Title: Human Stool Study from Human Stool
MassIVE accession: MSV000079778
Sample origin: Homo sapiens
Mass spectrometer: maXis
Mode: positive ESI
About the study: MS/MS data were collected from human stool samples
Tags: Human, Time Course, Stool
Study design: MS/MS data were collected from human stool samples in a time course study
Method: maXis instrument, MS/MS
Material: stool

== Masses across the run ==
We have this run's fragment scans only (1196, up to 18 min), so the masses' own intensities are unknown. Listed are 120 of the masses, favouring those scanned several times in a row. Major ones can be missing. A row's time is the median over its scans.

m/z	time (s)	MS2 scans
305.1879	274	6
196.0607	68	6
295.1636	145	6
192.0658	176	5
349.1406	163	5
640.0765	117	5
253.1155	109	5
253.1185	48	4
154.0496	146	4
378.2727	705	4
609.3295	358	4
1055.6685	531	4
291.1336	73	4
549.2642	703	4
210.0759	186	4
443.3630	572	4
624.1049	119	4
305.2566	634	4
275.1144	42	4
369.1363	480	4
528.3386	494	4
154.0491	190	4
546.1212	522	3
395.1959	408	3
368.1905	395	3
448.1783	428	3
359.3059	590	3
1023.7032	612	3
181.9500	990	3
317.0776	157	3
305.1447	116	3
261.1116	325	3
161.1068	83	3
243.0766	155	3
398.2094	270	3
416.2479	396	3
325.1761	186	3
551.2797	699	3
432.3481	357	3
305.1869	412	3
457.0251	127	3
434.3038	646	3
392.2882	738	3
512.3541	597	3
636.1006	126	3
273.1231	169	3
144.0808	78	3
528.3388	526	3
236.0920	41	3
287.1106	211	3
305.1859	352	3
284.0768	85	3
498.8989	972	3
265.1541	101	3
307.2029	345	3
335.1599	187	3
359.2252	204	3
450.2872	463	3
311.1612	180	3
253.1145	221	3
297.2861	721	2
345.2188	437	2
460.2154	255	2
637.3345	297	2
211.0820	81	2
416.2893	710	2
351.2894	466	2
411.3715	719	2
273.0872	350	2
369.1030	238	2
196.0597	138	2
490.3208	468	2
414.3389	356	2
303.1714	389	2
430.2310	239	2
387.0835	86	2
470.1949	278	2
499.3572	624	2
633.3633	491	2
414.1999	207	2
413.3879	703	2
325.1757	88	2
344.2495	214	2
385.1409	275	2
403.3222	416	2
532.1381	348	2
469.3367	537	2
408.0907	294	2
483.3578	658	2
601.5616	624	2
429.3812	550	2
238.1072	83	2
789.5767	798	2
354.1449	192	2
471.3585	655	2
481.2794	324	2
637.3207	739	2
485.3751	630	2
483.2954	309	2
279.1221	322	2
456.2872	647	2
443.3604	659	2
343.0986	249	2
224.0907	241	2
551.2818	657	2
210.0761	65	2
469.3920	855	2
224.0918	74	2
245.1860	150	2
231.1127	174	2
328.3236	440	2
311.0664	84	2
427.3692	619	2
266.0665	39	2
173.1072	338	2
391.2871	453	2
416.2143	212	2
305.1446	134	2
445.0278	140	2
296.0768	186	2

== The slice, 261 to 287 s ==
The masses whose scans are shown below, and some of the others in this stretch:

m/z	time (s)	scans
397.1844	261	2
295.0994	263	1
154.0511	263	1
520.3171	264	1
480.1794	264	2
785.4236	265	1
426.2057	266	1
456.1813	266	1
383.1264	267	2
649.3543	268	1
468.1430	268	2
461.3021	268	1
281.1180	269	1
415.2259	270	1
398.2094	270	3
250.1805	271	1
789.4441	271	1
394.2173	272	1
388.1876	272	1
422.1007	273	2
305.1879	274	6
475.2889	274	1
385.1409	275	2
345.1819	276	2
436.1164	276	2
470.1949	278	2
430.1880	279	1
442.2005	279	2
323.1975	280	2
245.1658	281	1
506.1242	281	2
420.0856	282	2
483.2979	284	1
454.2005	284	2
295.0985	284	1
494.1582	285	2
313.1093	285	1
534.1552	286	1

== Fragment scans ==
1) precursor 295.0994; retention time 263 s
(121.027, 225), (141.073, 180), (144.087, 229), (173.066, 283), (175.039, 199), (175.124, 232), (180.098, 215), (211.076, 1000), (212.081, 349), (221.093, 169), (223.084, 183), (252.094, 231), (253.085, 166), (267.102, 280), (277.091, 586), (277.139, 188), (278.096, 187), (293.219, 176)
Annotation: The ion is C18H15O4+. This scan alone may not settle the call. Some main peaks are unassigned, so the spectrum may be mixed.

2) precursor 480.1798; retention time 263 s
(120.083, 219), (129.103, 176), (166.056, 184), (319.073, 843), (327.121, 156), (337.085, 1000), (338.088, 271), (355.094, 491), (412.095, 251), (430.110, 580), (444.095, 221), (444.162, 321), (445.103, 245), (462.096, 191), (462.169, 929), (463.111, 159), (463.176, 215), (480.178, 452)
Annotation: Mass differences fit H2O to 462.169, 2 H2O to 444.162. Tentative formulas, best first: C22H30N3O7S+, score 0.13.

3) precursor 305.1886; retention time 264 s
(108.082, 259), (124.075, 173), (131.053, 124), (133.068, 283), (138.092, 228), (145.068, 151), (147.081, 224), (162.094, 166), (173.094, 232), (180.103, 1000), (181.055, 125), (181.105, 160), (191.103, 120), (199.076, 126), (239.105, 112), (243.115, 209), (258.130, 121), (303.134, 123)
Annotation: Best ion formula, uncertain: C17H25N2O3+. This scan alone may not settle the call.
Fragment ions: 243.115 C14H15N2O2+; 180.103 C10H14NO2+; 173.094 C7H13N2O3+; 147.081 C10H11O+; 138.092 C8H12NO+; 124.075 C7H10NO+; 108.082 C7H10N+

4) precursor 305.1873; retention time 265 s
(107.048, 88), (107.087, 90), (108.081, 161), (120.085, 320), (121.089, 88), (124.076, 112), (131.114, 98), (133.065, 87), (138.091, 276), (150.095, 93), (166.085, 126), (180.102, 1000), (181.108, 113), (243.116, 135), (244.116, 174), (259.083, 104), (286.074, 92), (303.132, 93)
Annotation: Best ion formula, uncertain: C17H25N2O3+. This scan alone may not settle the call.
Fragment ions: 180.102 C10H14NO2+; 166.085 C9H12NO2+; 138.091 C8H12NO+; 133.065 C9H9O+; 124.076 C7H10NO+; 108.081 C7H10N+; 107.087 C8H11+; 107.048 C7H7O+

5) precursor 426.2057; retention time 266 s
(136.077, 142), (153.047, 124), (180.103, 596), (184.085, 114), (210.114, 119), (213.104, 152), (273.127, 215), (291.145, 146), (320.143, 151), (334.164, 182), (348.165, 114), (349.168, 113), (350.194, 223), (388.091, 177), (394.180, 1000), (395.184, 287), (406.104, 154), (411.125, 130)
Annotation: Mass differences fit CH4O to 394.180. Tentative formulas, best first: C20H32N3O5S+, score 0.18; C16H32N3O10+, score 0.09.

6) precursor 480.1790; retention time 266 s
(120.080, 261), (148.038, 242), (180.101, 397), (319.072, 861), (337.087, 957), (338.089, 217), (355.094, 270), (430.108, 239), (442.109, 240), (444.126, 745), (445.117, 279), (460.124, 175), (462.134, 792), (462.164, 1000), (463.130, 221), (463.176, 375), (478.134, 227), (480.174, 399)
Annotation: Tentative formulas, best first: C23H25F3N3O5+, score 0.25.

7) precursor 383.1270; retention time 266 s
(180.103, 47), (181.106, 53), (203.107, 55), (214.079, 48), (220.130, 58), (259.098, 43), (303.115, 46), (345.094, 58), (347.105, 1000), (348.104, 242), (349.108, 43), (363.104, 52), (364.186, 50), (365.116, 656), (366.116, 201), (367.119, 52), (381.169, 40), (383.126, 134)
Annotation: Mass differences fit H2O to 365.116, 2 H2O to 347.105.

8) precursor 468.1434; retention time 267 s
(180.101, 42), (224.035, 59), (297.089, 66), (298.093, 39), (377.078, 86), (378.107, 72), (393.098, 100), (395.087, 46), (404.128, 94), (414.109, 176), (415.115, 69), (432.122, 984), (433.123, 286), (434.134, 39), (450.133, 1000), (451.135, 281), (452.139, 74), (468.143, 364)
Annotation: Mass differences fit H2O to 450.133, 2 H2O to 432.122, 3 H2O to 414.109. Tentative formulas, best first: C20H23FN3O9+, score 0.13; C26H21F3NO4+, score 0.09.

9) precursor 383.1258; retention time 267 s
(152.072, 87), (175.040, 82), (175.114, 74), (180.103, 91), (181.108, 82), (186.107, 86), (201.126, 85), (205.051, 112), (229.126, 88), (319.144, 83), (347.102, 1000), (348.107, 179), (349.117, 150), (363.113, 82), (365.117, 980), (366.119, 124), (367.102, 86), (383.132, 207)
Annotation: Mass differences fit H2O to 365.117, 2 H2O to 347.102. Tentative formulas, best first: C17H20FN2O7+, score 0.23.

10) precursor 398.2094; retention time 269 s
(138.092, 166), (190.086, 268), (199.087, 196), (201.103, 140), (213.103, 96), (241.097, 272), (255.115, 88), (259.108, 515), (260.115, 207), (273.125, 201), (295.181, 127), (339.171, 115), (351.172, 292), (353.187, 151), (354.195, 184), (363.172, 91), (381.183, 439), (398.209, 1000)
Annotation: Ion C22H28N3O4+, likely [M+H]+ of C22H27N3O4; structure open. Likely class: Tetrapyrroles and derivatives.
Fragment ions: 398.209 precursor; 381.183 C22H25N2O4+ (NH3 lost); 363.172 C22H23N2O3+ (H2O + NH3 lost); 353.187 C21H25N2O3+ (CH3NO lost); 351.172 C21H23N2O3+ (CH5NO lost); 339.171 C20H23N2O3+ (C2H5NO lost); 295.181 C19H23N2O+; 259.108 C14H15N2O3+; 241.097 C14H13N2O2+; 213.103 C13H13N2O+; 201.103 C12H13N2O+; 199.087 C12H11N2O+; 190.086 C11H12NO2+; 138.092 C8H12NO+

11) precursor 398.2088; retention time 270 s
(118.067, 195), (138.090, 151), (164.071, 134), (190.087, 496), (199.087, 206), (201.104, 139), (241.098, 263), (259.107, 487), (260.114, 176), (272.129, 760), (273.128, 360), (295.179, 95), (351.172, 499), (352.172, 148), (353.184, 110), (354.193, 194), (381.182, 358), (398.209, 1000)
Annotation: Ion C22H28N3O4+, likely [M+H]+ of C22H27N3O4; structure open. This scan alone may not settle the call.
Fragment ions: 398.209 precursor; 381.182 C22H25N2O4+ (NH3 lost); 353.184 C21H25N2O3+ (CH3NO lost); 351.172 C21H23N2O3+ (CH5NO lost); 295.179 C19H23N2O+; 273.128 C20H17O+; 272.129 C16H18NO3+; 259.107 C14H15N2O3+; 241.098 C14H13N2O2+; 201.104 C12H13N2O+; 199.087 C12H11N2O+; 190.087 C11H12NO2+; 164.071 C9H10NO2+; 138.090 C8H12NO+; 118.067 C8H8N+

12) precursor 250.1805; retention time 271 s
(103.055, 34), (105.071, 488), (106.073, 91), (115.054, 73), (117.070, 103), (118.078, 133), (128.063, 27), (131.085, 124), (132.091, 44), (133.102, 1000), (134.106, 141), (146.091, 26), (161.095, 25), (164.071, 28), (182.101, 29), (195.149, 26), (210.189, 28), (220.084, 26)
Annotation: The ion is C15H24NO2+.
Fragment ions: 133.102 C10H13+; 131.085 C10H11+; 117.070 C9H9+; 115.054 C9H7+; 105.071 C8H9+

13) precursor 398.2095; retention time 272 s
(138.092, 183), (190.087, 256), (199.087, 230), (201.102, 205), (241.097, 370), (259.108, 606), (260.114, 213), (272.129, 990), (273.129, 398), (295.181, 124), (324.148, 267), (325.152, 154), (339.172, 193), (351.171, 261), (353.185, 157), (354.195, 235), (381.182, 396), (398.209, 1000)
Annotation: Best ion formula, uncertain: C22H28N3O4+.
Fragment ions: 398.209 precursor; 381.182 C22H25N2O4+ (NH3 lost); 353.185 C21H25N2O3+ (CH3NO lost); 351.171 C21H23N2O3+ (CH5NO lost); 339.172 C20H23N2O3+ (C2H5NO lost); 325.152 C19H21N2O3+ (C3H7NO lost); 295.181 C19H23N2O+; 273.129 C20H17O+; 272.129 C16H18NO3+; 259.108 C14H15N2O3+; 241.097 C14H13N2O2+; 201.102 C12H13N2O+; 199.087 C12H11N2O+; 190.087 C11H12NO2+; 138.092 C8H12NO+

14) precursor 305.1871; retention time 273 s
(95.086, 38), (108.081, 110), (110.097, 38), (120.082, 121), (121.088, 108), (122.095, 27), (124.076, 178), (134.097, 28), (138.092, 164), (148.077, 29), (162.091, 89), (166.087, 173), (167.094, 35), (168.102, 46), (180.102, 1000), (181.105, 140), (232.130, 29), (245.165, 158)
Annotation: The ion is C17H25N2O3+.
Fragment ions: 245.165 C15H21N2O+ (C2H4O2 lost); 180.102 C10H14NO2+; 168.102 C9H14NO2+; 166.087 C9H12NO2+; 162.091 C10H12NO+; 138.092 C8H12NO+; 124.076 C7H10NO+; 120.082 C8H10N+; 108.081 C7H10N+

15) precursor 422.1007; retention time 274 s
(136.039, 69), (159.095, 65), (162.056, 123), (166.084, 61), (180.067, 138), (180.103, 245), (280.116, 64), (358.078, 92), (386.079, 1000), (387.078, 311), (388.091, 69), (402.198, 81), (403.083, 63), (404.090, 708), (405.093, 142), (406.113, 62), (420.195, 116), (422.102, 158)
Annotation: Mass differences fit H2O to 404.090, 2 H2O to 386.079.

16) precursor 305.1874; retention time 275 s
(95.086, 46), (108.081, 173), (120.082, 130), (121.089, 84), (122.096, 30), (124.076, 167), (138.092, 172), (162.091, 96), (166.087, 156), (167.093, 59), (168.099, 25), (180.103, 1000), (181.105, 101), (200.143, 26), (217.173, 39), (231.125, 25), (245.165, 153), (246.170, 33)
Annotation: The ion is C17H25N2O3+.
Fragment ions: 245.165 C15H21N2O+ (C2H4O2 lost); 180.103 C10H14NO2+; 166.087 C9H12NO2+; 162.091 C10H12NO+; 138.092 C8H12NO+; 124.076 C7H10NO+; 120.082 C8H10N+; 108.081 C7H10N+; 95.086 C7H11+

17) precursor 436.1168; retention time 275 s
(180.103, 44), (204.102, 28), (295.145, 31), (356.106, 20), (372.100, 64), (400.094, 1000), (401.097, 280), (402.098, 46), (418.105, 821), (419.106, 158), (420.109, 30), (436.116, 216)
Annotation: Mass differences fit H2O to 418.105, 2 H2O to 400.094. Tentative formulas, best first: C19H24ClNNaO7+, score 0.22.

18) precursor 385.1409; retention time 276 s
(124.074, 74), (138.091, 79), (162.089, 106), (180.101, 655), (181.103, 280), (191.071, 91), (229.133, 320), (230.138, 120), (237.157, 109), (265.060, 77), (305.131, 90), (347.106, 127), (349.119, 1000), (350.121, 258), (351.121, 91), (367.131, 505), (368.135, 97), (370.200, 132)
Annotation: Mass differences fit H2O to 367.131, 2 H2O to 349.119.

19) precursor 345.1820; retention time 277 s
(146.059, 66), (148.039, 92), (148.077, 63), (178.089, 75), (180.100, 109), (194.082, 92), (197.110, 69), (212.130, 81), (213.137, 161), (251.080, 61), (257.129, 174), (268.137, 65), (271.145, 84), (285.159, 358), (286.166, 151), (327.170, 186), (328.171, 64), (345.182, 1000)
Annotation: Best ion formula, uncertain: C19H25N2O4+.
Chance of each structure for C19H24N2O4 [M+H]+: CC1=NC(=Cc2[nH]c(C)c(CCC(=O)O)c2C)C(C)=C1CCC(=O)O: 10%; something else: 90%
Fragment ions: 345.182 precursor; 327.170 C19H23N2O3+ (H2O lost); 285.159 C17H21N2O2+ (C2H4O2 lost); 271.145 C16H19N2O2+ (C3H6O2 lost); 257.129 C15H17N2O2+ (C4H8O2 lost); 213.137 C14H17N2+; 212.130 C11H18NO3+; 194.082 C10H12NO3+; 148.077 C9H10NO+; 148.039 C8H6NO2+; 146.059 C9H8NO+

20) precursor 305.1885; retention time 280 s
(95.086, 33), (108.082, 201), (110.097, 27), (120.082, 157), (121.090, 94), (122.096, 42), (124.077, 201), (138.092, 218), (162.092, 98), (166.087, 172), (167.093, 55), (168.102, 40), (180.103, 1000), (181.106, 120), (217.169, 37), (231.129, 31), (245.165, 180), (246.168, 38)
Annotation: The ion is C17H25N2O3+.
Fragment ions: 245.165 C15H21N2O+ (C2H4O2 lost); 180.103 C10H14NO2+; 168.102 C9H14NO2+; 166.087 C9H12NO2+; 162.092 C10H12NO+; 138.092 C8H12NO+; 124.077 C7H10NO+; 122.096 C8H12N+; 120.082 C8H10N+; 108.082 C7H10N+

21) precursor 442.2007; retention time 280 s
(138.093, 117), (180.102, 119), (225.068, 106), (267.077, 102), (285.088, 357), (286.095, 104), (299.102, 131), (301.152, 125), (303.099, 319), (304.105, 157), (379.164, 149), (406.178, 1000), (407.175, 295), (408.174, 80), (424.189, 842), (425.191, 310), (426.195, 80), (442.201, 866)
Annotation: Ion C23H28N3O6+, likely [M+H]+ of C23H27N3O6; structure open.
Fragment ions: 442.201 precursor; 424.189 C23H26N3O5+ (H2O lost); 406.178 C23H24N3O4+ (2 H2O lost); 379.164 C22H23N2O4+ (CH5NO2 lost); 299.102 C16H15N2O4+; 267.077 C15H11N2O3+; 180.102 C10H14NO2+; 138.093 C8H12NO+

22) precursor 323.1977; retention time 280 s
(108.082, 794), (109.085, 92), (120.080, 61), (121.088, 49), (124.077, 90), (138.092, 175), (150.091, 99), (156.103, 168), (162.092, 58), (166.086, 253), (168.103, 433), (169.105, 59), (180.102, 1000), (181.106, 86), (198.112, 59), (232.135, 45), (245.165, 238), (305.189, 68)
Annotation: Best ion formula, uncertain: C17H27N2O4+.
Fragment ions: 305.189 C17H25N2O3+ (H2O lost); 245.165 C15H21N2O+ (C2H6O3 lost); 232.135 C14H18NO2+ (C3H9NO2 lost); 198.112 C10H16NO3+; 180.102 C10H14NO2+; 168.103 C9H14NO2+; 166.086 C9H12NO2+; 162.092 C10H12NO+; 156.103 C8H14NO2+; 150.091 C9H12NO+; 138.092 C8H12NO+; 124.077 C7H10NO+; 121.088 C5H13O3+; 120.080 C8H10N+; 108.082 C7H10N+

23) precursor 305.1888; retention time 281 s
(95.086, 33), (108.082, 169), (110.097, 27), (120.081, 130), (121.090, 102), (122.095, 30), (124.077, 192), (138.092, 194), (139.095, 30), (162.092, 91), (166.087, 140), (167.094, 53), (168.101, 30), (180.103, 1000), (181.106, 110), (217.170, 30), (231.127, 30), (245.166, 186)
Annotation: The ion is C17H25N2O3+.
Fragment ions: 245.166 C15H21N2O+ (C2H4O2 lost); 180.103 C10H14NO2+; 166.087 C9H12NO2+; 162.092 C10H12NO+; 138.092 C8H12NO+; 124.077 C7H10NO+; 120.081 C8H10N+; 108.082 C7H10N+

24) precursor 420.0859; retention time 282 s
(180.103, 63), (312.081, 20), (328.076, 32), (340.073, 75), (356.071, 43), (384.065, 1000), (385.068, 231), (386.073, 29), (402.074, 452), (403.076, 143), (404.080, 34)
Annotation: Best ion formula, uncertain: C21H14N3O7+. This scan alone may not settle the call.
Fragment ions: 402.074 C21H12N3O6+ (H2O lost)

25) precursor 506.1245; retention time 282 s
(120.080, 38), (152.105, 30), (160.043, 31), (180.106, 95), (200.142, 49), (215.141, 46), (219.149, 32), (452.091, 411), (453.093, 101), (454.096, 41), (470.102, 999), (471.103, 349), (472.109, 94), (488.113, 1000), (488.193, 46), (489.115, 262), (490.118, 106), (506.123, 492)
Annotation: Level 4: C20H18F2N7O7+.
Fragment ions: 506.123 precursor; 488.113 C20H16F2N7O6+ (H2O lost); 470.102 C20H14F2N7O5+ (2 H2O lost); 452.091 C20H12F2N7O4+ (3 H2O lost)

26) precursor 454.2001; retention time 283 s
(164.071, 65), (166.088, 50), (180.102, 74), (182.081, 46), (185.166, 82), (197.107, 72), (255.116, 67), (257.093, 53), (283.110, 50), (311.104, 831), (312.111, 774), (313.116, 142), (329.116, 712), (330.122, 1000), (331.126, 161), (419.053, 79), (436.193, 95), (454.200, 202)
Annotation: Tentative formulas, best first: C21H32N3O6S+, score 0.13.

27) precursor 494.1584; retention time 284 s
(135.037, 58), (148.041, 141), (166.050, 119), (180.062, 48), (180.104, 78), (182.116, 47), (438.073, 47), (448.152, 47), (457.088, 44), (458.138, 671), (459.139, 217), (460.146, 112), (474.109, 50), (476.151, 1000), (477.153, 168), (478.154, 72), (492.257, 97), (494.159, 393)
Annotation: The ion is best explained as C23H21FN7O5+.
Fragment ions: 494.159 precursor; 476.151 C23H19FN7O4+ (H2O lost); 458.138 C23H17FN7O3+ (2 H2O lost); 448.152 C22H19FN7O3+ (CH2O2 lost)

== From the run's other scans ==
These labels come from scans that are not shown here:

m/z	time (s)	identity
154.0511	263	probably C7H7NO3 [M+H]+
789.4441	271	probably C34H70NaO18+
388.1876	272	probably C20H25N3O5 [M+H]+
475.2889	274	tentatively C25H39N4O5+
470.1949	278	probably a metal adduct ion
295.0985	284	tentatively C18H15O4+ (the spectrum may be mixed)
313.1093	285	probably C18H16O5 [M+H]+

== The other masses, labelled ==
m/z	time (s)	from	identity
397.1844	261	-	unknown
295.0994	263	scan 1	probably C18H15O4+ (the spectrum may be mixed)
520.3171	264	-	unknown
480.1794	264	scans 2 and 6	unknown
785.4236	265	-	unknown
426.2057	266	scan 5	unknown
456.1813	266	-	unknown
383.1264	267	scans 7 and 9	unknown
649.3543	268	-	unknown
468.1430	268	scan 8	unknown
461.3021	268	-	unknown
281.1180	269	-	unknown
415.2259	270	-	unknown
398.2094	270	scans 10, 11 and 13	probably C22H27N3O4 [M+H]+
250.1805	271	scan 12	C15H24NO2+
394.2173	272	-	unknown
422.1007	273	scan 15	unknown
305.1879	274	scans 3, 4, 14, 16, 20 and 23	tentatively C17H25N2O3+
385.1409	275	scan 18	unknown
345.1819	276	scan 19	tentatively C19H25N2O4+
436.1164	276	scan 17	unknown
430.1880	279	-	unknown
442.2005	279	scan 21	probably C23H27N3O6 [M+H]+
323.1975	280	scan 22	tentatively C17H27N2O4+
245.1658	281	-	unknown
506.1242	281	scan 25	C20H18F2N7O7+
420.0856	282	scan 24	tentatively C21H14N3O7+
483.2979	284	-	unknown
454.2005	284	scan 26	unknown
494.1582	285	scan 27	C23H21FN7O5+
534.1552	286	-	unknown